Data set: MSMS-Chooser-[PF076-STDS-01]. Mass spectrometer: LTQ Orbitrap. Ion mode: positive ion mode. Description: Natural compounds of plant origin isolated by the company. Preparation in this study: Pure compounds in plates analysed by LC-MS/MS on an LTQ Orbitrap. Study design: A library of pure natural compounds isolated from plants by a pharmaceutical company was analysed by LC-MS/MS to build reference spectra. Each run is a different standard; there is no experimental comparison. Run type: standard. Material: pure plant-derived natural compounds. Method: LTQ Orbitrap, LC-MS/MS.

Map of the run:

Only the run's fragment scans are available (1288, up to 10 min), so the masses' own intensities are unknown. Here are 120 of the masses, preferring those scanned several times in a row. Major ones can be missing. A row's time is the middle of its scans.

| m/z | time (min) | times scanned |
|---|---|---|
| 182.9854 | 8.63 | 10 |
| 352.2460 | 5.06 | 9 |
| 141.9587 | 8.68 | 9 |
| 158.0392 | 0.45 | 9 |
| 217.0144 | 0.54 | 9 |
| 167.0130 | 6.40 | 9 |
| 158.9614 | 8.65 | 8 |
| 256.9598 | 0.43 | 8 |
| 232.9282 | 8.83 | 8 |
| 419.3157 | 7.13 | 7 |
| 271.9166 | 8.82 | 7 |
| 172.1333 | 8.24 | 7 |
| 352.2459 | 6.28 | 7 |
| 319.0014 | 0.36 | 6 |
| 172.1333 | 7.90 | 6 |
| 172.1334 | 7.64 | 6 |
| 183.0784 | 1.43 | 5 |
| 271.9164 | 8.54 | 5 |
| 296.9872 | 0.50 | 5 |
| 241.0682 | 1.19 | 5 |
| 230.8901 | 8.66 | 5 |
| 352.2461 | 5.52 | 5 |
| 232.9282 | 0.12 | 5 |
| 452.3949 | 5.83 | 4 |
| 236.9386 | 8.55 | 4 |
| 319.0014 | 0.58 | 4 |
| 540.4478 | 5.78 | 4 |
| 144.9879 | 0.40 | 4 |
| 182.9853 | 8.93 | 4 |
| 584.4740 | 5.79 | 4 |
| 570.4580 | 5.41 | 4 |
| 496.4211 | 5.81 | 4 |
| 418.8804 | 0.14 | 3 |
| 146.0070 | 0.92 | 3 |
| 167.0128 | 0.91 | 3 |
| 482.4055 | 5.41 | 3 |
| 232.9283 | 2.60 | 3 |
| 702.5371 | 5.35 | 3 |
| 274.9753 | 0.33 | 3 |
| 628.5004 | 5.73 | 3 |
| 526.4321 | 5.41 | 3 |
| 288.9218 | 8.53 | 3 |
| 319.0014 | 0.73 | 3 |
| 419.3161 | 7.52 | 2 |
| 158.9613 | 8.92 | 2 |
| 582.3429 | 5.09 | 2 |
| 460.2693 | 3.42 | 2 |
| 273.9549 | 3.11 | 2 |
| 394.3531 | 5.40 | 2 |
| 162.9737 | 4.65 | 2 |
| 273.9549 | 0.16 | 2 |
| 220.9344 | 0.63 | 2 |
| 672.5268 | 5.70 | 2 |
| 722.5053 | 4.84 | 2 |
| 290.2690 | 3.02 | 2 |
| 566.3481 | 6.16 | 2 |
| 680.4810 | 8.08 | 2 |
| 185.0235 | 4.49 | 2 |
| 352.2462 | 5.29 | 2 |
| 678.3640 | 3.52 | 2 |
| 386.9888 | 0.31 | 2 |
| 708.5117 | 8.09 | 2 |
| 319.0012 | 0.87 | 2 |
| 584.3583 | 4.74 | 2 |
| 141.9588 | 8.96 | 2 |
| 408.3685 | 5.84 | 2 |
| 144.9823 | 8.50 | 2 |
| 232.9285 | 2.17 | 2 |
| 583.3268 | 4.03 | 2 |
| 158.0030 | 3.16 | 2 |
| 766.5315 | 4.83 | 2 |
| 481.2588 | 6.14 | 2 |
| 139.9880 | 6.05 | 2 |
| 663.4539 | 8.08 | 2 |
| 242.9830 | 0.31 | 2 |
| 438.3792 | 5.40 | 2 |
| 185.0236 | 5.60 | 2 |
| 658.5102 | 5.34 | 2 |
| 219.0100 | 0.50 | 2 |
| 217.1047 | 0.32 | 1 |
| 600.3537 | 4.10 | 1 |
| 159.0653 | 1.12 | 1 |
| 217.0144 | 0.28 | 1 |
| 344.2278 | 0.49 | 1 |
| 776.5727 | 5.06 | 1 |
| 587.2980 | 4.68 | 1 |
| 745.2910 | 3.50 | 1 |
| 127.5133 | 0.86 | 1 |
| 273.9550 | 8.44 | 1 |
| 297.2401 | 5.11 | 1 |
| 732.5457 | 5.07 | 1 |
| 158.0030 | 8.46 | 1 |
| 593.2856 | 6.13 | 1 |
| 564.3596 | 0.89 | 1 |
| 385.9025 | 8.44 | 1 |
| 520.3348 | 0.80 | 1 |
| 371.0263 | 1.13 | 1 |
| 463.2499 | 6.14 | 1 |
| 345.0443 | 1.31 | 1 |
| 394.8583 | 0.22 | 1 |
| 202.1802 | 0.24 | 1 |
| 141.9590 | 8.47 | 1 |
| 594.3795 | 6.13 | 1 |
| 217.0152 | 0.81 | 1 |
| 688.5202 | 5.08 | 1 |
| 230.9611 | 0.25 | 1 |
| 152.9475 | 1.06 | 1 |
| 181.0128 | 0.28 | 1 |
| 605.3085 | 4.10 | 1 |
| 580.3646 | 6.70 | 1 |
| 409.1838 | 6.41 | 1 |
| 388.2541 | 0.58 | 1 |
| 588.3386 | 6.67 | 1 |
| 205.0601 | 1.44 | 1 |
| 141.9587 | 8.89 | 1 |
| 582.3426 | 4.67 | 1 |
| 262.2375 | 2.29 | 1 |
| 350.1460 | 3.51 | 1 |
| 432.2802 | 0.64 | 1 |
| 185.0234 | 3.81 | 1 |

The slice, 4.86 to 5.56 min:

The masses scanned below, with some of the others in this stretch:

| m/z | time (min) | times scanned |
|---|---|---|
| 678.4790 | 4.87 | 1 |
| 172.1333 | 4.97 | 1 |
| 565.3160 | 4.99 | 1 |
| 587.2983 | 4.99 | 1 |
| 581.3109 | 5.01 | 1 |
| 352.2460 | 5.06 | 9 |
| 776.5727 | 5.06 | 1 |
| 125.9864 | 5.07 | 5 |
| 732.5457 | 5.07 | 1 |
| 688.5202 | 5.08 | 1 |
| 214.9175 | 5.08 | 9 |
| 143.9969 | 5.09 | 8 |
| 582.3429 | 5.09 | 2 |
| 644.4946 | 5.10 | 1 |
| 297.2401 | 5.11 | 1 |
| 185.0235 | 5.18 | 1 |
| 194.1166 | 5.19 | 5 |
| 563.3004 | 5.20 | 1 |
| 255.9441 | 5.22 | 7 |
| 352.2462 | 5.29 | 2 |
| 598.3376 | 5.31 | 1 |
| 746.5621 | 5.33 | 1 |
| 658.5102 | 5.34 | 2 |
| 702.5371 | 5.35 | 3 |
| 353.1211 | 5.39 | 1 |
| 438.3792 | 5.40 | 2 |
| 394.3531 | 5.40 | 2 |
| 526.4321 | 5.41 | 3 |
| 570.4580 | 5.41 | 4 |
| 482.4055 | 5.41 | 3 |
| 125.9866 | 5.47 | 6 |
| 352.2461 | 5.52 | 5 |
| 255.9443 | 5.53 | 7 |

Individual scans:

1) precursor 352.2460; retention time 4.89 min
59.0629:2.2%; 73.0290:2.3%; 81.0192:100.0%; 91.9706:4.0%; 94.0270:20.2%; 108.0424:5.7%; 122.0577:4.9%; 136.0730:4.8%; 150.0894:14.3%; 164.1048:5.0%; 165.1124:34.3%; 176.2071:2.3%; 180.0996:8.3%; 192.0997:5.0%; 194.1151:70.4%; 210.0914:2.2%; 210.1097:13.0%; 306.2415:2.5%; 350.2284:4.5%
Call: C18H35NNaO4+; most likely C18H35NO4 as [M+Na]+. No structure assigned.
Peak formulas, by exact mass: 94.0270 = C3H5NNaO+ | 108.0424 = C4H7NNaO+ | 122.0577 = C5H9NNaO+ | 136.0730 = C6H11NNaO+ | 150.0894 = C7H13NNaO+ | 164.1048 = C8H15NNaO+ | 165.1124 = C7H17O4+ | 180.0996 = C8H15NNaO2+ | 192.0997 = C9H15NNaO2+ | 194.1151 = C9H17NNaO2+ | 210.1097 = C9H17NNaO3+
Candidates for C18H35NO4 [M+Na]+, with the chance of each: CCCCCCCCC1OOC(CCCCCCCC(N)=O)O1 (in silico) (19%) | none of these (81%)

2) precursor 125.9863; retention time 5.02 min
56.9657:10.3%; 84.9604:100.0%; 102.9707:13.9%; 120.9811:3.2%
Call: Probably not a sample metabolite as such: calcium adduct ion, CaC3H4NO2+.

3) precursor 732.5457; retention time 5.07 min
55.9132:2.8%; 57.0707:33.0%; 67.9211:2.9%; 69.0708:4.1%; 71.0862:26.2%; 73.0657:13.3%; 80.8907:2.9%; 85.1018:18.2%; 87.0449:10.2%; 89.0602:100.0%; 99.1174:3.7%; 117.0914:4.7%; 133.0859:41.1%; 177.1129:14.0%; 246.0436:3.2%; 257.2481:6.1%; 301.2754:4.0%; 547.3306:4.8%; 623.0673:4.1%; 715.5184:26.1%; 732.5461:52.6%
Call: Tentatively CCCCCCCCCCCCOCCOCCOCCOCCOCCOCCOCCOCCOCCOCCOCCOCCO or a related isomer (C36H74O13, [M+NH4]+). Class: Organooxygen compounds.
Peak formulas, by exact mass: 57.0707 = C4H9+ | 69.0708 = C5H9+ | 71.0862 = C5H11+ | 73.0657 = C4H9O+ | 85.1018 = C6H13+ | 87.0449 = C4H7O2+ | 89.0602 = C4H9O2+ | 117.0914 = C6H13O2+ | 133.0859 = C6H13O3+ | 177.1129 = C8H17O4+ | 257.2481 = C16H33O2+ | 547.3306 = C24H51O13+ | 715.5184 = C36H75O13+ | 732.5461 = precursor

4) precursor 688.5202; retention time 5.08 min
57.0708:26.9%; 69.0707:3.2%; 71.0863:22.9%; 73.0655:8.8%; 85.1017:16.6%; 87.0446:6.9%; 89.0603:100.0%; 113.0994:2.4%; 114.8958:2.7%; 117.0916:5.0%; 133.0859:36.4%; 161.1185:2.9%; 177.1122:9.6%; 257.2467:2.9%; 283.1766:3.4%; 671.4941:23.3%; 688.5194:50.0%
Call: Tentatively CCCCCCCCCCCCOCCOCCOCCOCCOCCOCCOCCOCCOCCOCCOCCO or a related isomer (C34H70O12, [M+NH4]+). Class: Organooxygen compounds.
Peak formulas, by exact mass: 57.0708 = C4H9+ | 71.0863 = C5H11+ | 73.0655 = C4H9O+ | 85.1017 = C6H13+ | 87.0446 = C4H7O2+ | 89.0603 = C4H9O2+ | 117.0916 = C6H13O2+ | 133.0859 = C6H13O3+ | 177.1122 = C8H17O4+ | 671.4941 = C34H71O12+ | 688.5194 = precursor

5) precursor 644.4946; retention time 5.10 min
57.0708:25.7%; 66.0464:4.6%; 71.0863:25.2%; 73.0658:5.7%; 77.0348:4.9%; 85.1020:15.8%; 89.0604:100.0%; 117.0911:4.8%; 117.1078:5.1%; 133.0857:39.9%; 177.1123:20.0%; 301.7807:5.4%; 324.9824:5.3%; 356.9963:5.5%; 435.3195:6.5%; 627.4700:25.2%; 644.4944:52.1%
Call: Tentatively CCCCCCCCCCCCOCCOCCOCCOCCOCCOCCOCCOCCOCCOCCO or a related isomer (C32H66O11, [M+NH4]+). Class: Organooxygen compounds.
Peak formulas, by exact mass: 57.0708 = C4H9+ | 71.0863 = C5H11+ | 73.0658 = C4H9O+ | 85.1020 = C6H13+ | 89.0604 = C4H9O2+ | 117.0911 = C6H13O2+ | 133.0857 = C6H13O3+ | 177.1123 = C8H17O4+ | 627.4700 = C32H67O11+ | 644.4944 = precursor

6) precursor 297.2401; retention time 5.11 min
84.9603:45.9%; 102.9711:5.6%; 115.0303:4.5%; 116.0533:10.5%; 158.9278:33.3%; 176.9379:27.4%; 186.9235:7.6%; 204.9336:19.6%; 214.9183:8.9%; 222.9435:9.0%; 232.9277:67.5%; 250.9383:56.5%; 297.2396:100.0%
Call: Likely inorganic or metal-containing ion.

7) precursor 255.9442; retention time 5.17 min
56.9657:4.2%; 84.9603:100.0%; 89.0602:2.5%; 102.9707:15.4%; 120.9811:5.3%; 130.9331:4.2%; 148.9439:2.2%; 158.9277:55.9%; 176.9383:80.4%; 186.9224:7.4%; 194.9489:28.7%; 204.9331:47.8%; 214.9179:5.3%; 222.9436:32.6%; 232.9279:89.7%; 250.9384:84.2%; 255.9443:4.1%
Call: Likely inorganic or metal-containing ion.

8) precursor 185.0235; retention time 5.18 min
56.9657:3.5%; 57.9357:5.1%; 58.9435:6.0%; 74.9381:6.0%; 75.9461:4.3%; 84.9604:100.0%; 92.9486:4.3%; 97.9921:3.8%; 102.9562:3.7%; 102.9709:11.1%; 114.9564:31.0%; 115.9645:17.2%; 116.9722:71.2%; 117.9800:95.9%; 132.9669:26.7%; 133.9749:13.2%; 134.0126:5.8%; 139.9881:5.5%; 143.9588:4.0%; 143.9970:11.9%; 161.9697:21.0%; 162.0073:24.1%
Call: Likely inorganic or metal-containing ion.

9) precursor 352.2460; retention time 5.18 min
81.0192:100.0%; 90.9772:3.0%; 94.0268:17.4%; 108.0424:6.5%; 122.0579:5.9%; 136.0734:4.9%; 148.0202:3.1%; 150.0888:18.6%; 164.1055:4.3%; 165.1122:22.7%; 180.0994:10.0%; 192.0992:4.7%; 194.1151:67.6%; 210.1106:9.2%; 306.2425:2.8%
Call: C18H35NNaO4+; most likely C18H35NO4 as [M+Na]+. No structure assigned.
Peak formulas, by exact mass: 94.0268 = C3H5NNaO+ | 108.0424 = C4H7NNaO+ | 122.0579 = C5H9NNaO+ | 136.0734 = C6H11NNaO+ | 150.0888 = C7H13NNaO+ | 164.1055 = C8H15NNaO+ | 165.1122 = C7H17O4+ | 180.0994 = C8H15NNaO2+ | 192.0992 = C9H15NNaO2+ | 194.1151 = C9H17NNaO2+ | 210.1106 = C9H17NNaO3+
Candidates for C18H35NO4 [M+Na]+, with the chance of each: CCCCCCCCC1OOC(CCCCCCCC(N)=O)O1 (in silico) (19%) | none of these (81%)

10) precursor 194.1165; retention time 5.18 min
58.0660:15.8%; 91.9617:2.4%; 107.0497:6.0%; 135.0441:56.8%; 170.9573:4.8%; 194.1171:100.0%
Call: [M]+ of C11H16NO2; best candidate, uncertain: (4-carboxyphenyl)methyl-trimethylazanium, C[N+](C)(C)Cc1ccc(C(=O)O)cc1.
Peak formulas, by exact mass: 58.0660 = C3H8N+ | 107.0497 = C7H7O+ | 135.0441 = C8H7O2+ | 194.1171 = precursor
Candidates for C11H16NO2 [M]+, with the chance of each: (4-carboxyphenyl)methyl-trimethylazanium, C[N+](C)(C)Cc1ccc(C(=O)O)cc1 (58%) | (3-carboxyphenyl)methyl-trimethylazanium, C[N+](C)(C)Cc1cccc(C(=O)O)c1 (6%) | none of these (36%)

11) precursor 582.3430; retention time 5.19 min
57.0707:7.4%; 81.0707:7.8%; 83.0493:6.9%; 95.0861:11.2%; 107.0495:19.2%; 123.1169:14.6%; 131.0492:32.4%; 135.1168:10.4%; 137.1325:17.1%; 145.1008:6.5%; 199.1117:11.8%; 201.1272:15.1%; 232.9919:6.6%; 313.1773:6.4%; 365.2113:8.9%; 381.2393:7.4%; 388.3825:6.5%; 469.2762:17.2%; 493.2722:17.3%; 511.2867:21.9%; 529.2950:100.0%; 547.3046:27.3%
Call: Tentative composition C34H48NO7+.
Peak formulas, by exact mass: 57.0707 = C4H9+ | 81.0707 = C6H9+ | 83.0493 = C5H7O+ | 95.0861 = C7H11+ | 107.0495 = C7H7O+ | 123.1169 = C9H15+ | 131.0492 = C9H7O+ | 135.1168 = C10H15+ | 137.1325 = C10H17+ | 145.1008 = C11H13+ | 199.1117 = C14H15O+ | 201.1272 = C14H17O+ | 365.2113 = C24H29O3+ | 469.2762 = C32H37O3+ | 493.2722 = C34H37O3+ | 511.2867 = C34H39O4+ | 529.2950 = C34H41O5+ | 547.3046 = C34H43O6+

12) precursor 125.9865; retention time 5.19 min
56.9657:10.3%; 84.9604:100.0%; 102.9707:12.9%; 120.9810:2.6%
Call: Probably not a sample metabolite as such: calcium adduct ion, CaC3H4NO2+.

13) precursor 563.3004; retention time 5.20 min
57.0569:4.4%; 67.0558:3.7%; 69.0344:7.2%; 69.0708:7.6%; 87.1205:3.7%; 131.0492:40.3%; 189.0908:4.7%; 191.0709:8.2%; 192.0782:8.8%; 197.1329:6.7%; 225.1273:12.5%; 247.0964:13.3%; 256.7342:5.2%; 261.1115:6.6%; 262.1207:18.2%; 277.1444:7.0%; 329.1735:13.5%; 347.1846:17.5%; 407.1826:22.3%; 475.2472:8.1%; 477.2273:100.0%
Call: No formula scored well. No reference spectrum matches.

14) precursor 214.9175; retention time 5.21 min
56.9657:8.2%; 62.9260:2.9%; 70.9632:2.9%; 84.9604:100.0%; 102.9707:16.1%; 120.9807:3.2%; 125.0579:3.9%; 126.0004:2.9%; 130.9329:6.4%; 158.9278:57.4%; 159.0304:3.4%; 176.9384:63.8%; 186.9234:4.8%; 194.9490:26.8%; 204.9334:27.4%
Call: Likely inorganic or metal-containing ion.

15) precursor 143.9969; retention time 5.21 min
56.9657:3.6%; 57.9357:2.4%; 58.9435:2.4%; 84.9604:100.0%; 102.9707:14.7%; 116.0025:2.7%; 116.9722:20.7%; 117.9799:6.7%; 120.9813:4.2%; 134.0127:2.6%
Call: Likely inorganic or metal-containing ion.

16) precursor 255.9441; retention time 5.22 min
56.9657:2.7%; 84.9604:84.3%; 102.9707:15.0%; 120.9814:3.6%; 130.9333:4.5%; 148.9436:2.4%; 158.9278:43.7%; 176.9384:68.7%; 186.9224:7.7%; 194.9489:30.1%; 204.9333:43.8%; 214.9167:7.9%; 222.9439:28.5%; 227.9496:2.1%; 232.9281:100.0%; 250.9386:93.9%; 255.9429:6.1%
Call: Likely inorganic or metal-containing ion.

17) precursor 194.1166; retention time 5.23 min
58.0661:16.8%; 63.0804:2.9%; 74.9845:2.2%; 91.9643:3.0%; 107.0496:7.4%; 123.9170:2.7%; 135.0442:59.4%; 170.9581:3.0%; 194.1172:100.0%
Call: [M]+ of C11H16NO2; best candidate, uncertain: (4-carboxyphenyl)methyl-trimethylazanium, C[N+](C)(C)Cc1ccc(C(=O)O)cc1.
Peak formulas, by exact mass: 58.0661 = C3H8N+ | 107.0496 = C7H7O+ | 135.0442 = C8H7O2+ | 194.1172 = precursor
Candidates for C11H16NO2 [M]+, with the chance of each: (4-carboxyphenyl)methyl-trimethylazanium, C[N+](C)(C)Cc1ccc(C(=O)O)cc1 (57%) | (3-carboxyphenyl)methyl-trimethylazanium, C[N+](C)(C)Cc1cccc(C(=O)O)c1 (6%) | none of these (37%)

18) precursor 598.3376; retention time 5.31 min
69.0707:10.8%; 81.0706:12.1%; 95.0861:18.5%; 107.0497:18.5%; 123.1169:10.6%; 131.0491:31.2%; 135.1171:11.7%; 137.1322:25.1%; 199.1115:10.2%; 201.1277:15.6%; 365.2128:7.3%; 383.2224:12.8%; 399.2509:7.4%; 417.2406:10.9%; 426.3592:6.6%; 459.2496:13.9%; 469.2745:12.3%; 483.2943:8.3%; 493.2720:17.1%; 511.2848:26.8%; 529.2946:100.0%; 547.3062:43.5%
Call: Ranked ion formulas (unconfirmed): C34H48NO8+ 0.30; C27H53NO11P+ 0.16. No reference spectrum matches.

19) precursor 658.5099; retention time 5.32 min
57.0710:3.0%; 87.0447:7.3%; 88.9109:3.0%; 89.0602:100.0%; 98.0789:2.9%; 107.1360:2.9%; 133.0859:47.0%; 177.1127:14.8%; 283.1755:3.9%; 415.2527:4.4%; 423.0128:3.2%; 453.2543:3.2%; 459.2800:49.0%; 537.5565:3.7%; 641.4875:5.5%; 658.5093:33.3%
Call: C33H72NO11+; most likely C33H68O11 as [M+NH4]+. No structure assigned. Class: Organooxygen compounds.
Peak formulas, by exact mass: 87.0447 = C4H7O2+ | 89.0602 = C4H9O2+ | 133.0859 = C6H13O3+ | 177.1127 = C8H17O4+ | 415.2527 = C18H39O10+ | 459.2800 = C20H43O11+ | 641.4875 = C33H69O11+ | 658.5093 = precursor
Candidates for C33H68O11 [M+NH4]+, with the chance of each: C13-Alcohol-10-ethoxylate, CCCCCCCCCCCCCOCCOCCOCCOCCOCCOCCOCCOCCOCCOCCO (23%) | CCCCCCCCCCCC(C)OCCOCCOCCOCCOCCOCCOCCOCCOCCOCCO (20%) | CC(C)CCCCCCCCCCOCCOCCOCCOCCOCCOCCOCCOCCOCCOCCO (5%) | none of these (52%)

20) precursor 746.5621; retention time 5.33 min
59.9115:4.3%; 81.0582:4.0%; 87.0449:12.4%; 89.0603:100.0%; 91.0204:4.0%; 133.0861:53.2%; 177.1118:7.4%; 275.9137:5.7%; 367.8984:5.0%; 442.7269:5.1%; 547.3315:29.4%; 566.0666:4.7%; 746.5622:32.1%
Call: Tentative composition C37H80NO13+. Class: Organooxygen compounds.
Peak formulas, by exact mass: 87.0449 = C4H7O2+ | 89.0603 = C4H9O2+ | 133.0861 = C6H13O3+ | 177.1118 = C8H17O4+ | 547.3315 = C24H51O13+ | 746.5622 = precursor
Candidates for C37H76O13 [M+NH4]+, with the chance of each: CCCCCCCCCCCCCOCCOCCOCCOCCOCCOCCOCCOCCOCCOCCOCCOCCO (16%) | CCCCCCCCCCCC(C)OCCOCCOCCOCCOCCOCCOCCOCCOCCOCCOCCOCCO (in silico) (6%) | none of these (78%)

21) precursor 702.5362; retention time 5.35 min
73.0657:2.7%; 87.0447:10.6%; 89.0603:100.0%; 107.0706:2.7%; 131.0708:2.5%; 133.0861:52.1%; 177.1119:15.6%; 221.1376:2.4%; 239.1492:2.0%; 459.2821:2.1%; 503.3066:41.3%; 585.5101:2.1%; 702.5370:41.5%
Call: C35H76NO12+; most likely C35H72O12 as [M+NH4]+. No structure assigned. Class: Organooxygen compounds.
Peak formulas, by exact mass: 87.0447 = C4H7O2+ | 89.0603 = C4H9O2+ | 133.0861 = C6H13O3+ | 177.1119 = C8H17O4+ | 503.3066 = C22H47O12+ | 702.5370 = precursor
Candidates for C35H72O12 [M+NH4]+, with the chance of each: CCCCCCCCCCCCCOCCOCCOCCOCCOCCOCCOCCOCCOCCOCCOCCO (46%) | CC(C)CCCCCCCCCCOCCOCCOCCOCCOCCOCCOCCOCCOCCOCCOCCO (4%) | none of these (50%)

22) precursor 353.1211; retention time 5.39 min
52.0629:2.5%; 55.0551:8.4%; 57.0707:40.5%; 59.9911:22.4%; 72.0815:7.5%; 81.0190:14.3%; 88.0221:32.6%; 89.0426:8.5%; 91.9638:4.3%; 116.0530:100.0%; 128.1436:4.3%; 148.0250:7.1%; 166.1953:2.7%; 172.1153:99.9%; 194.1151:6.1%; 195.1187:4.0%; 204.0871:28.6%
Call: No formula scored well. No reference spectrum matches.

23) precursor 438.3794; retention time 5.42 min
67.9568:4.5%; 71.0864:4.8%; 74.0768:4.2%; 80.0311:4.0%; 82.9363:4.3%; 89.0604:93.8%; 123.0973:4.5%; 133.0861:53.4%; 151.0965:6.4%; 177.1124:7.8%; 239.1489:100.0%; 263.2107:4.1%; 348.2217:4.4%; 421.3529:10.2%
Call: C23H52NO6+; most likely C23H48O6 as [M+NH4]+. No structure assigned. Class: Organooxygen compounds.
Peak formulas, by exact mass: 71.0864 = C5H11+ | 151.0965 = C6H15O4+ | 239.1489 = C10H23O6+ | 421.3529 = C23H49O6+
Candidates for C23H48O6 [M+NH4]+, with the chance of each: 2-[2-[2-[2-(2-tridecoxyethoxy)ethoxy]ethoxy]ethoxy]ethanol, CCCCCCCCCCCCCOCCOCCOCCOCCOCCO (20%) | CCCCCCCCCCCC(C)OCCOCCOCCOCCOCCO (in silico) (11%) | none of these (69%)

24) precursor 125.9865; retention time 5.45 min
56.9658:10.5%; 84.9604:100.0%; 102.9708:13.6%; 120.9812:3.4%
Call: Probably not a sample metabolite as such: calcium adduct ion, CaC3H4NO2+.

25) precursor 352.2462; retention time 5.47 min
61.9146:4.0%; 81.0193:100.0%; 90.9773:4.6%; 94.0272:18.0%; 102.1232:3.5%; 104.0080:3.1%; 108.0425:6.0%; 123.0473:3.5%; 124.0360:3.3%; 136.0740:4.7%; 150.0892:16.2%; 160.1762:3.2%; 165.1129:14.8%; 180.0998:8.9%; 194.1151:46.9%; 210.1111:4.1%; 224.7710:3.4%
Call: C18H35NNaO4+; most likely C18H35NO4 as [M+Na]+. No structure assigned.
Peak formulas, by exact mass: 94.0272 = C3H5NNaO+ | 108.0425 = C4H7NNaO+ | 136.0740 = C6H11NNaO+ | 150.0892 = C7H13NNaO+ | 165.1129 = C7H17O4+ | 180.0998 = C8H15NNaO2+ | 194.1151 = C9H17NNaO2+ | 210.1111 = C9H17NNaO3+
Candidates for C18H35NO4 [M+Na]+, with the chance of each: CCCCCCCCC1OOC(CCCCCCCC(N)=O)O1 (in silico) (19%) | none of these (81%)

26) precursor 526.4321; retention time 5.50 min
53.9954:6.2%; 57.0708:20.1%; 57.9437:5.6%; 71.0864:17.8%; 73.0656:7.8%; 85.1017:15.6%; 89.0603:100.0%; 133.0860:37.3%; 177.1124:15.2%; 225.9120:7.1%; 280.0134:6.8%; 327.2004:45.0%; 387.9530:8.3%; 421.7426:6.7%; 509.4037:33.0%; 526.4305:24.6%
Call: C27H60NO8+; most likely C27H56O8 as [M+NH4]+. No structure assigned. Class: Organooxygen compounds.
Peak formulas, by exact mass: 57.0708 = C4H9+ | 71.0864 = C5H11+ | 73.0656 = C4H9O+ | 85.1017 = C6H13+ | 327.2004 = C14H31O8+ | 509.4037 = C27H57O8+ | 526.4305 = precursor
Candidates for C27H56O8 [M+NH4]+, with the chance of each: CCCCCCCCCCCCCOCCOCCOCCOCCOCCOCCOCCO (19%) | CCCCCCCCCCCC(C)OCCOCCOCCOCCOCCOCCOCCO (in silico) (10%) | none of these (71%)

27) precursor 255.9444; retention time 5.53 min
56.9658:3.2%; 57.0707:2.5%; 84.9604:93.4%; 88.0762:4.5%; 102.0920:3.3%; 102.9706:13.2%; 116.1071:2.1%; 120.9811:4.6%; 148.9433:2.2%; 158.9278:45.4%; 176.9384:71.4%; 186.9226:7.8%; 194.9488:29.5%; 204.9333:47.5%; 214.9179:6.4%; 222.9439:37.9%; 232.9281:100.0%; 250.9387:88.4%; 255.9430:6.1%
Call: Likely inorganic or metal-containing ion.

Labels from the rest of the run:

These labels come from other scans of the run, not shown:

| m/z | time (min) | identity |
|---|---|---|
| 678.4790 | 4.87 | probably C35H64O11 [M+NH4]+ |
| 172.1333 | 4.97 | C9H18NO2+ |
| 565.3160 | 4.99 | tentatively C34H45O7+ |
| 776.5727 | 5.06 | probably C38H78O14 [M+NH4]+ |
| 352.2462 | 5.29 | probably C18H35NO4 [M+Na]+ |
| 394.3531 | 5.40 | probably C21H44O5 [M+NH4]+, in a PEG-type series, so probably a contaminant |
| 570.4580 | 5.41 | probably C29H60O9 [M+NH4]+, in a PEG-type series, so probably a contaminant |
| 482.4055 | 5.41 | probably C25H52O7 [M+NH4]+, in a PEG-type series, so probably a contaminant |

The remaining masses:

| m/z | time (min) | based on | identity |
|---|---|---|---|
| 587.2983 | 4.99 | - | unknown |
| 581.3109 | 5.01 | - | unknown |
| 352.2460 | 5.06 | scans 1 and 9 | probably C18H35NO4 [M+Na]+ |
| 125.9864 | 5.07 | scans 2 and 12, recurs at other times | probably a calcium adduct ion (perhaps background, or a peak's tail) |
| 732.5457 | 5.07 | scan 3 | tentatively CCCCCCCCCCCCOCCOCCOCCOCCOCCOCCOCCOCCOCCOCCOCCOCCO or an isomer, C36H74O13 [M+NH4]+, usually a lab contaminant |
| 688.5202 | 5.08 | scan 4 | tentatively CCCCCCCCCCCCOCCOCCOCCOCCOCCOCCOCCOCCOCCOCCOCCO or an isomer, C34H70O12 [M+NH4]+, usually a lab contaminant |
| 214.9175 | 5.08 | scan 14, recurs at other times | probably an inorganic or metal-containing ion (perhaps background, or a peak's tail) |
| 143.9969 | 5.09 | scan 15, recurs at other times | probably an inorganic or metal-containing ion (perhaps background, or a peak's tail) |
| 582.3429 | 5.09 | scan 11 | tentatively C34H48NO7+ |
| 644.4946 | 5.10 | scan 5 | tentatively CCCCCCCCCCCCOCCOCCOCCOCCOCCOCCOCCOCCOCCOCCO or an isomer, C32H66O11 [M+NH4]+, usually a lab contaminant |
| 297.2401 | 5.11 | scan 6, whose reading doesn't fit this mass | unknown |
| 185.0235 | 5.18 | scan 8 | probably an inorganic or metal-containing ion |
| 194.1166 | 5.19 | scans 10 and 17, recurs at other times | tentatively (4-carboxyphenyl)methyl-trimethylazanium, C11H16NO2 [M]+, usually a lab contaminant (perhaps background, or a peak's tail) |
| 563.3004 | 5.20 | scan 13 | unknown |
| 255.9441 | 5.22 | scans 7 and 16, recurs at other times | probably an inorganic or metal-containing ion (perhaps background, or a peak's tail) |
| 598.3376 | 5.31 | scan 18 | unknown |
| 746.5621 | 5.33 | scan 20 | tentatively C37H80NO13+ |
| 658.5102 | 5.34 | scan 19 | probably C33H68O11 [M+NH4]+ |
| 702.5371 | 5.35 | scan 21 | probably C35H72O12 [M+NH4]+ |
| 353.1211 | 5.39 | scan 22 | unknown |
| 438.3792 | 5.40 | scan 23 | probably C23H48O6 [M+NH4]+, in a PEG-type series, so probably a contaminant |
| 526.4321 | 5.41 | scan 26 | probably C27H56O8 [M+NH4]+, in a PEG-type series, so probably a contaminant |
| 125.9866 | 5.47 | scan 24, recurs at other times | probably a calcium adduct ion (perhaps background, or a peak's tail) |
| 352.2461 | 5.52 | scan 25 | probably C18H35NO4 [M+Na]+ |
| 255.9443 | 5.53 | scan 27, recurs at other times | probably an inorganic or metal-containing ion (perhaps background, or a peak's tail) |